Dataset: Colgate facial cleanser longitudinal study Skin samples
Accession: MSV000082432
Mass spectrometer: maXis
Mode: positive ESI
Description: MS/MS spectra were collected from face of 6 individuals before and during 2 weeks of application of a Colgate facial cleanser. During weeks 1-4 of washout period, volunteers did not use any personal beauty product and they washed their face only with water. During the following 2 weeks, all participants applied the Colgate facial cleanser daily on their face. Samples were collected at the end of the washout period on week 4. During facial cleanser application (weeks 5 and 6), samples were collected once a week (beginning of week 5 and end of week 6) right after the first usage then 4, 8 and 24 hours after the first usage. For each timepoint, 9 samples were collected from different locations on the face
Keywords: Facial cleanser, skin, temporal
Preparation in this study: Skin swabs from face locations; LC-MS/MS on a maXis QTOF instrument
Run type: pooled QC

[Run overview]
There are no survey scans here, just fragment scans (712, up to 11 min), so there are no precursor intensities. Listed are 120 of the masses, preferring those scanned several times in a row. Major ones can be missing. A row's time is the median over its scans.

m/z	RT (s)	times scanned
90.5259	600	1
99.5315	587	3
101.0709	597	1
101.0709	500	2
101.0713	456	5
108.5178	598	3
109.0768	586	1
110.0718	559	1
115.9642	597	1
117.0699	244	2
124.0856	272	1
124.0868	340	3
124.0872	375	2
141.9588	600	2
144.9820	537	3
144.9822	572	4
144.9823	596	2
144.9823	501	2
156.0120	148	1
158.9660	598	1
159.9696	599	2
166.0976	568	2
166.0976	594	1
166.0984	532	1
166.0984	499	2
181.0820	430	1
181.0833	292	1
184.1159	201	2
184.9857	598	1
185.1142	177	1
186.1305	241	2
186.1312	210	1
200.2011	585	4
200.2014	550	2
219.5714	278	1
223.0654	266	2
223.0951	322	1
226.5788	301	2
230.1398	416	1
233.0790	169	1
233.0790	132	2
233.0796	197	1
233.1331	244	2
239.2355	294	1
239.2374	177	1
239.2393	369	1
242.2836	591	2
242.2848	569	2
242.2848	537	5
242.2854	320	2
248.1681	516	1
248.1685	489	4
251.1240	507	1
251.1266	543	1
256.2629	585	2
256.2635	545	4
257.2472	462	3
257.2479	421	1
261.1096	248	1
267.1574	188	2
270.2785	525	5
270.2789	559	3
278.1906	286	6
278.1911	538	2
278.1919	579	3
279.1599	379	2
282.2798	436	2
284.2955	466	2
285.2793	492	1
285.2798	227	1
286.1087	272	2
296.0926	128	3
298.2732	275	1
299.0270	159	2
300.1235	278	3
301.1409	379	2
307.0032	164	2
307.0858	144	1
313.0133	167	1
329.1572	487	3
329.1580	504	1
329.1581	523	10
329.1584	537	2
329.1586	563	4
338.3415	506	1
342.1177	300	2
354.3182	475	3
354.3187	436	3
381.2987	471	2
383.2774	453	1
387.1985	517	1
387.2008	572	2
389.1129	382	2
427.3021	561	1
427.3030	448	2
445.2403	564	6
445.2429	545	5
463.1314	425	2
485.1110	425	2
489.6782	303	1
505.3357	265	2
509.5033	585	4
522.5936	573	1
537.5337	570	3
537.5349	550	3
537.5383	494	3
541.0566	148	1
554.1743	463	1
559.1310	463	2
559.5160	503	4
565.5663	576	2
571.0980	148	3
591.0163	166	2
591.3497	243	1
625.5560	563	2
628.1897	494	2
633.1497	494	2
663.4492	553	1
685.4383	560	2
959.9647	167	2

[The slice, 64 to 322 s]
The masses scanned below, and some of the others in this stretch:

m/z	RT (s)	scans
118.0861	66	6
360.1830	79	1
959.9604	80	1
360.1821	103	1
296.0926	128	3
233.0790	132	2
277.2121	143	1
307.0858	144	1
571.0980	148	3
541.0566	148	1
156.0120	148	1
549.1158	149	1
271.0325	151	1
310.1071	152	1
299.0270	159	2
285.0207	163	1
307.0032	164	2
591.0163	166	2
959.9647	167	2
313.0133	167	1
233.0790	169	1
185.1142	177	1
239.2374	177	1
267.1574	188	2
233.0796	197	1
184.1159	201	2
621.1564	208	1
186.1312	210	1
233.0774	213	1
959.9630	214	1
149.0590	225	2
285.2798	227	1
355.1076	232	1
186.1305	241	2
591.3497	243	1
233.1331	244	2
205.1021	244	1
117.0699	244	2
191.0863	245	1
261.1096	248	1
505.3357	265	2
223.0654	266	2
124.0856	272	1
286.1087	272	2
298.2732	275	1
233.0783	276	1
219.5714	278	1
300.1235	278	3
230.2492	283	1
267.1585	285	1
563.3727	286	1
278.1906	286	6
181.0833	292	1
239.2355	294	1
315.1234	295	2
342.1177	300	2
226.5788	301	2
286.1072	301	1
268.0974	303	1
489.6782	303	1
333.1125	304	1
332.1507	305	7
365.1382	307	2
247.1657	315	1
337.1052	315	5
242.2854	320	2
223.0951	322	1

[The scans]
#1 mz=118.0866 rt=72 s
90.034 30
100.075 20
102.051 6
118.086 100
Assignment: Tentative composition C5H12NO2+.

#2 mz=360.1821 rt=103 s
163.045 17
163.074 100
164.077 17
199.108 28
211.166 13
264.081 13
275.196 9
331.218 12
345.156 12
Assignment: Tentatively Di(propylene glycol) dibenzoate, CC(COCC(C)OC(=O)c1ccccc1)OC(=O)c1ccccc1 (C20H22O5, [M+NH4]+). (p = 0.55). Class: Benzene and substituted derivatives. This scan alone may not settle the call.
Structure candidates for C20H22O5 [M+NH4]+, most likely first:
  Di(propylene glycol) dibenzoate, CC(COCC(C)OC(=O)c1ccccc1)OC(=O)c1ccccc1 (0.55)
  2-(2-benzoyloxypropoxy)propyl benzoate, CC(COC(=O)c1ccccc1)OCC(C)OC(=O)c1ccccc1 (0.09)
  2-(1-benzoyloxypropan-2-yloxy)propyl benzoate, CC(COC(=O)c1ccccc1)OC(C)COC(=O)c1ccccc1 (0.04)
  3-(3-benzoyloxypropoxy)propyl benzoate, O=C(OCCCOCCCOC(=O)c1ccccc1)c1ccccc1 (0.03)
  other (0.29)
Peak assignments:
  163.074: C10H11O2+ (C10H15NO3 lost)

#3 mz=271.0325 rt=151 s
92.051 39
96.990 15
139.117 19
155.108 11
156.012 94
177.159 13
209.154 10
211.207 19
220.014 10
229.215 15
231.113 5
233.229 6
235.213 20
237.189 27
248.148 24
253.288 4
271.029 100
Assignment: Likely sulfamethizole, Cc1nnc(NS(=O)(=O)c2ccc(N)cc2)s1 (C9H10N4O2S2, [M+H]+).

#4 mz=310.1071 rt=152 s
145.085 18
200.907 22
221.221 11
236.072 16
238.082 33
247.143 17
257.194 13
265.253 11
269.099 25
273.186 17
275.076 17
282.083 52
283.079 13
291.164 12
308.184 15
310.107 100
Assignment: Tentative composition C18H16NO4+. This scan alone may not settle the call. Some main peaks are unassigned, so the spectrum may be mixed.

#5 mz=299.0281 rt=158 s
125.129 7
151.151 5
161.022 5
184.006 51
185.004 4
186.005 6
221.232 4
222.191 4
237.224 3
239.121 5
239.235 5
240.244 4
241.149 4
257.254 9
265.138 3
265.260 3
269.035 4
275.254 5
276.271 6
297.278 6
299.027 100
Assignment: Likely formula C10H10N4O3S2 ([M+H]+, ion C10H11N4O3S2+). This scan alone may not settle the call. (p = 0.76).
Peak assignments:
  184.006: C7H6NO3S+ (C3H5N3S lost)
  186.005: C7H8NOS2+ (C3H3N3O2 lost)
  299.027: precursor

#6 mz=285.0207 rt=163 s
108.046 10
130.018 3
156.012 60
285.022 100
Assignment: Likely Sulfachloropyridazine, Nc1ccc(S(=O)(=O)Nc2ccc(Cl)nn2)cc1 (C10H9ClN4O2S, [M+H]+). (p = 0.90). Class: Benzene and substituted derivatives.
Structure candidates for C10H9ClN4O2S [M+H]+, most likely first:
  Sulfachloropyridazine, Nc1ccc(S(=O)(=O)Nc2ccc(Cl)nn2)cc1 (0.90)
  Sulfaclozine, Nc1ccc(S(=O)(=O)Nc2cncc(Cl)n2)cc1 (0.04)
  other (0.06)
Peak assignments:
  156.012: C6H6NO2S+ (piece *S(=O)(=O)c1ccc(N)cc1)
  285.022: precursor

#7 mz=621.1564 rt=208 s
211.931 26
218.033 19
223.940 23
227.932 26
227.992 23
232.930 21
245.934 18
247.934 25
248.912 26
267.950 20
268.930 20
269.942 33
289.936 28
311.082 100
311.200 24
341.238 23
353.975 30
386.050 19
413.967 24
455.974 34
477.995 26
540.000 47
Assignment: Composition C24H29N8O8S2+; not identified further. This scan alone may not settle the call. (p = 0.91).
Peak assignments:
  211.931: C3H2NO6S2+

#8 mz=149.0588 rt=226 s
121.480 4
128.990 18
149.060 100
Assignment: Tentative composition C9H9O2+. Possibly formed in the source.

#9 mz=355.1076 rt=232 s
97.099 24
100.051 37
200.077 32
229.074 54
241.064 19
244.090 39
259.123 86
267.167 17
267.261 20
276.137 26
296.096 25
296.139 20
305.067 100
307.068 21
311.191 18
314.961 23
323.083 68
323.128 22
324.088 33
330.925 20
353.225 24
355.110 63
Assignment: Composition C14H19N4O5S+; not identified further. This scan alone may not settle the call.

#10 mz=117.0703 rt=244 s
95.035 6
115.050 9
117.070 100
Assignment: Tentative composition C9H9+. Possibly formed in the source.

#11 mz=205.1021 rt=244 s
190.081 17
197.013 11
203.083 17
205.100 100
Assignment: Tentative composition C16H13+. Possibly formed in the source.

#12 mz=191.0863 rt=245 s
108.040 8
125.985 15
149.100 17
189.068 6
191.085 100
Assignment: Tentative composition C15H11+. Possibly formed in the source.

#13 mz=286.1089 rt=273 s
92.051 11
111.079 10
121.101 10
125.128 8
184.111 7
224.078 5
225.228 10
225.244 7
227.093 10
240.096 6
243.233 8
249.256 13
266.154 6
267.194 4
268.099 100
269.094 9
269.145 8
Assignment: Tentative composition C16H16NO4+. This scan alone may not settle the call.

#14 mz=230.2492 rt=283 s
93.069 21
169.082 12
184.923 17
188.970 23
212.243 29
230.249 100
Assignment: Tentative composition C14H32NO+. This scan alone may not settle the call.

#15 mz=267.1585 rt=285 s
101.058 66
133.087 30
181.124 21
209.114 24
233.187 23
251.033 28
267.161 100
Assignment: Tentative composition C15H23O4+. This scan alone may not settle the call.

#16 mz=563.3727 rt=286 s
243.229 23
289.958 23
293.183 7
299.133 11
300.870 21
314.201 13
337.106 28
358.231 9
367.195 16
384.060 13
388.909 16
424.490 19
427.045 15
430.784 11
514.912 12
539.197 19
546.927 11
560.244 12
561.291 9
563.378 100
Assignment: Tentative composition C27H56NaO10+. Another ion of the same compound would help confirm this. Some main peaks are unassigned, so the spectrum may be mixed.

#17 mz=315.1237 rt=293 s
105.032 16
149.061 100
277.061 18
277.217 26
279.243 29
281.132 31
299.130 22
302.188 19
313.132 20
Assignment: Tentative composition C18H19O5+. This scan alone may not settle the call.

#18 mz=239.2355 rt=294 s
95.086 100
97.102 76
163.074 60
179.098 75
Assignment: Likely formula C16H30O ([M+H]+, ion C16H31O+). (p = 0.83).
Structure candidates for C16H30O [M+H]+, most likely first:
  Muscone, CC1CCCCCCCCCCCCC(=O)C1 (0.38)
  other (0.62)
Peak assignments:
  95.086: C7H11+ (C9H20O lost)
  97.102: C7H13+ (C9H18O lost)

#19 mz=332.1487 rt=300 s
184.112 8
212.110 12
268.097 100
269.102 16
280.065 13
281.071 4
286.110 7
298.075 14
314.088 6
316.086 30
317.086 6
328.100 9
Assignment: Likely formula C18H21NO5 ([M+H]+, ion C18H22NO5+). (p = 0.80).
Peak assignments:
  184.112: C13H14N+ (C5H8O5 lost)
  268.097: C16H14NO3+

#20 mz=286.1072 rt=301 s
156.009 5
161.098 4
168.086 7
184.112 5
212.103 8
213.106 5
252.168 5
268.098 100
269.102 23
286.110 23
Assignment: Tentatively Coumarin 343, O=C(O)c1cc2cc3c4c(c2oc1=O)CCCN4CCC3 (C16H15NO4, [M+H]+). (p = 0.52). Class: Coumarins and derivatives.
Structure candidates for C16H15NO4 [M+H]+, most likely first:
  Coumarin 343, O=C(O)c1cc2cc3c4c(c2oc1=O)CCCN4CCC3 (0.52)
  other (0.48)
Peak assignments:
  184.112: C13H14N+ (C3H2O4 lost)
  268.098: C16H14NO3+ (H2O lost)
  286.110: precursor

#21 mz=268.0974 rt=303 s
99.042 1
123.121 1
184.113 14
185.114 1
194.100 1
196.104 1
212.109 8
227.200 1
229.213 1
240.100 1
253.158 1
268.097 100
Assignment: Appears at about the same time as scan 20, and the two masses fit one molecule, C16H15NO4, as [M+H]+ there and [M+H-H2O]+ here. The ion is then C16H14NO3+.
Peak assignments:
  184.113: C13H14N+ (C3O3 lost)
  240.100: C15H14NO2+ (CO lost)
  268.097: precursor

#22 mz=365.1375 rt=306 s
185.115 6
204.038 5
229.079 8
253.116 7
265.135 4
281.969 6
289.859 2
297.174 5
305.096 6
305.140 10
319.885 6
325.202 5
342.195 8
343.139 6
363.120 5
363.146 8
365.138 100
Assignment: Tentative composition C20H22NaO5+. Another ion of the same compound would help confirm this.

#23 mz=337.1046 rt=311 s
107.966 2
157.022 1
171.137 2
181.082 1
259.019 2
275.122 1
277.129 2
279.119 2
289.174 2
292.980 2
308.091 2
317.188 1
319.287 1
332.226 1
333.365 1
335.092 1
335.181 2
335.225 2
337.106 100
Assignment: Tentative composition C18H18NaO5+. Another ion of the same compound would help confirm this.

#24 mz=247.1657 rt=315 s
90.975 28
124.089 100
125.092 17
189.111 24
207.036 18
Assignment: Tentative composition C12H19N6+. This spectrum alone may not be enough to confirm it. Some main peaks are unassigned, so the spectrum may be mixed.

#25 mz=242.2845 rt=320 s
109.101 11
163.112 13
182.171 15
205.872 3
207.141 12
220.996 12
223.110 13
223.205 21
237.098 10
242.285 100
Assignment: Composition C16H36N+; not identified further. This scan alone may not settle the call.

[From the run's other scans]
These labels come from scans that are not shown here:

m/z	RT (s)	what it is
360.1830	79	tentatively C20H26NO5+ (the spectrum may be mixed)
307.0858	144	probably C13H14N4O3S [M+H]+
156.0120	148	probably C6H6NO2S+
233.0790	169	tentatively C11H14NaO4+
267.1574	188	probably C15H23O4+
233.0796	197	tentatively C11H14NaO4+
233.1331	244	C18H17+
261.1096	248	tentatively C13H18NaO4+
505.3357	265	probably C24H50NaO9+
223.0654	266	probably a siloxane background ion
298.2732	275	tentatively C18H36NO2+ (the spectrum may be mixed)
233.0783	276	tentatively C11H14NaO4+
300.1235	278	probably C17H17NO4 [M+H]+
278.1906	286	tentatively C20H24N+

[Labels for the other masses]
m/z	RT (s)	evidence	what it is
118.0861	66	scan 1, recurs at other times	tentatively C5H12NO2+ (perhaps background, or a peak's tail)
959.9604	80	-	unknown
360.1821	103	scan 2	tentatively Di(propylene glycol) dibenzoate, C20H22O5 [M+NH4]+, usually a lab contaminant
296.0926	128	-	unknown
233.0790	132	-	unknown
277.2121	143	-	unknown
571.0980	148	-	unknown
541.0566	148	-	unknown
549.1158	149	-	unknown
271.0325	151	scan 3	likely sulfamethizole, C9H10N4O2S2 [M+H]+, often an added standard
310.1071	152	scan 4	tentatively C18H16NO4+ (the spectrum may be mixed)
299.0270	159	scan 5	probably C10H10N4O3S2 [M+H]+
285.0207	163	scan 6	likely Sulfachloropyridazine, C10H9ClN4O2S [M+H]+, often an added standard
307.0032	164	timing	probably [M+Na]+ of the molecule that gives 285.0207 (likely Sulfachloropyridazine), often an added standard
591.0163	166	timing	probably [2M+Na]+ of the molecule that gives 285.0207 (likely Sulfachloropyridazine), often an added standard
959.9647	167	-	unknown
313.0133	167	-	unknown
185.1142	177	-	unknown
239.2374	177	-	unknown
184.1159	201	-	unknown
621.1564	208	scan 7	probably C24H29N8O8S2+
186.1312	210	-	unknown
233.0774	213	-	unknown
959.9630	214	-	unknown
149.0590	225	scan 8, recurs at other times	tentatively C9H9O2+ (perhaps background, or a peak's tail)
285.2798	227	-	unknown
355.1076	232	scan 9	probably C14H19N4O5S+
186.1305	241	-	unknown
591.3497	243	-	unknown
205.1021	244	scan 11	tentatively C16H13+
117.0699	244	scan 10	tentatively C9H9+
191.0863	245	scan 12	tentatively C15H11+
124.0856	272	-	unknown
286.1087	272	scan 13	tentatively C16H16NO4+
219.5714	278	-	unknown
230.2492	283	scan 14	tentatively C14H32NO+
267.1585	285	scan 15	tentatively C15H23O4+
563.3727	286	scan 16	tentatively C27H56NaO10+ (the spectrum may be mixed)
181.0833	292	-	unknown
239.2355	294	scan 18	probably C16H30O [M+H]+
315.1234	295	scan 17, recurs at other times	tentatively C18H19O5+ (perhaps background, or a peak's tail)
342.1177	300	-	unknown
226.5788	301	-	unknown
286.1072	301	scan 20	tentatively Coumarin 343, C16H15NO4 [M+H]+, usually a lab contaminant
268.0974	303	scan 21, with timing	probably [M+H-H2O]+ of the molecule that gives 286.1072 (tentatively Coumarin 343), usually a lab contaminant
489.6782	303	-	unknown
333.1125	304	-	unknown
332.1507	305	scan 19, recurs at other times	probably C18H21NO5 [M+H]+ (perhaps background, or a peak's tail)
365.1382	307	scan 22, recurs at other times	tentatively C20H22NaO5+ (perhaps background, or a peak's tail)
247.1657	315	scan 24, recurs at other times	tentatively C12H19N6+ (the spectrum may be mixed) (perhaps background, or a peak's tail)
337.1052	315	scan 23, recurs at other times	tentatively C18H18NaO5+ (perhaps background, or a peak's tail)
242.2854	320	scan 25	probably C16H36N+
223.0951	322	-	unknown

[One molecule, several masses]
- At 163 s, 3 masses probably come from one molecule, likely Sulfachloropyridazine (C10H9ClN4O2S), often an added standard: 285.0207 [M+H]+, 307.0032 [M+Na]+ and 591.0163 [2M+Na]+.
- At 301 s, 2 masses probably come from one molecule, tentatively Coumarin 343 (C16H15NO4), usually a lab contaminant: 286.1072 [M+H]+ and 268.0974 [M+H-H2O]+.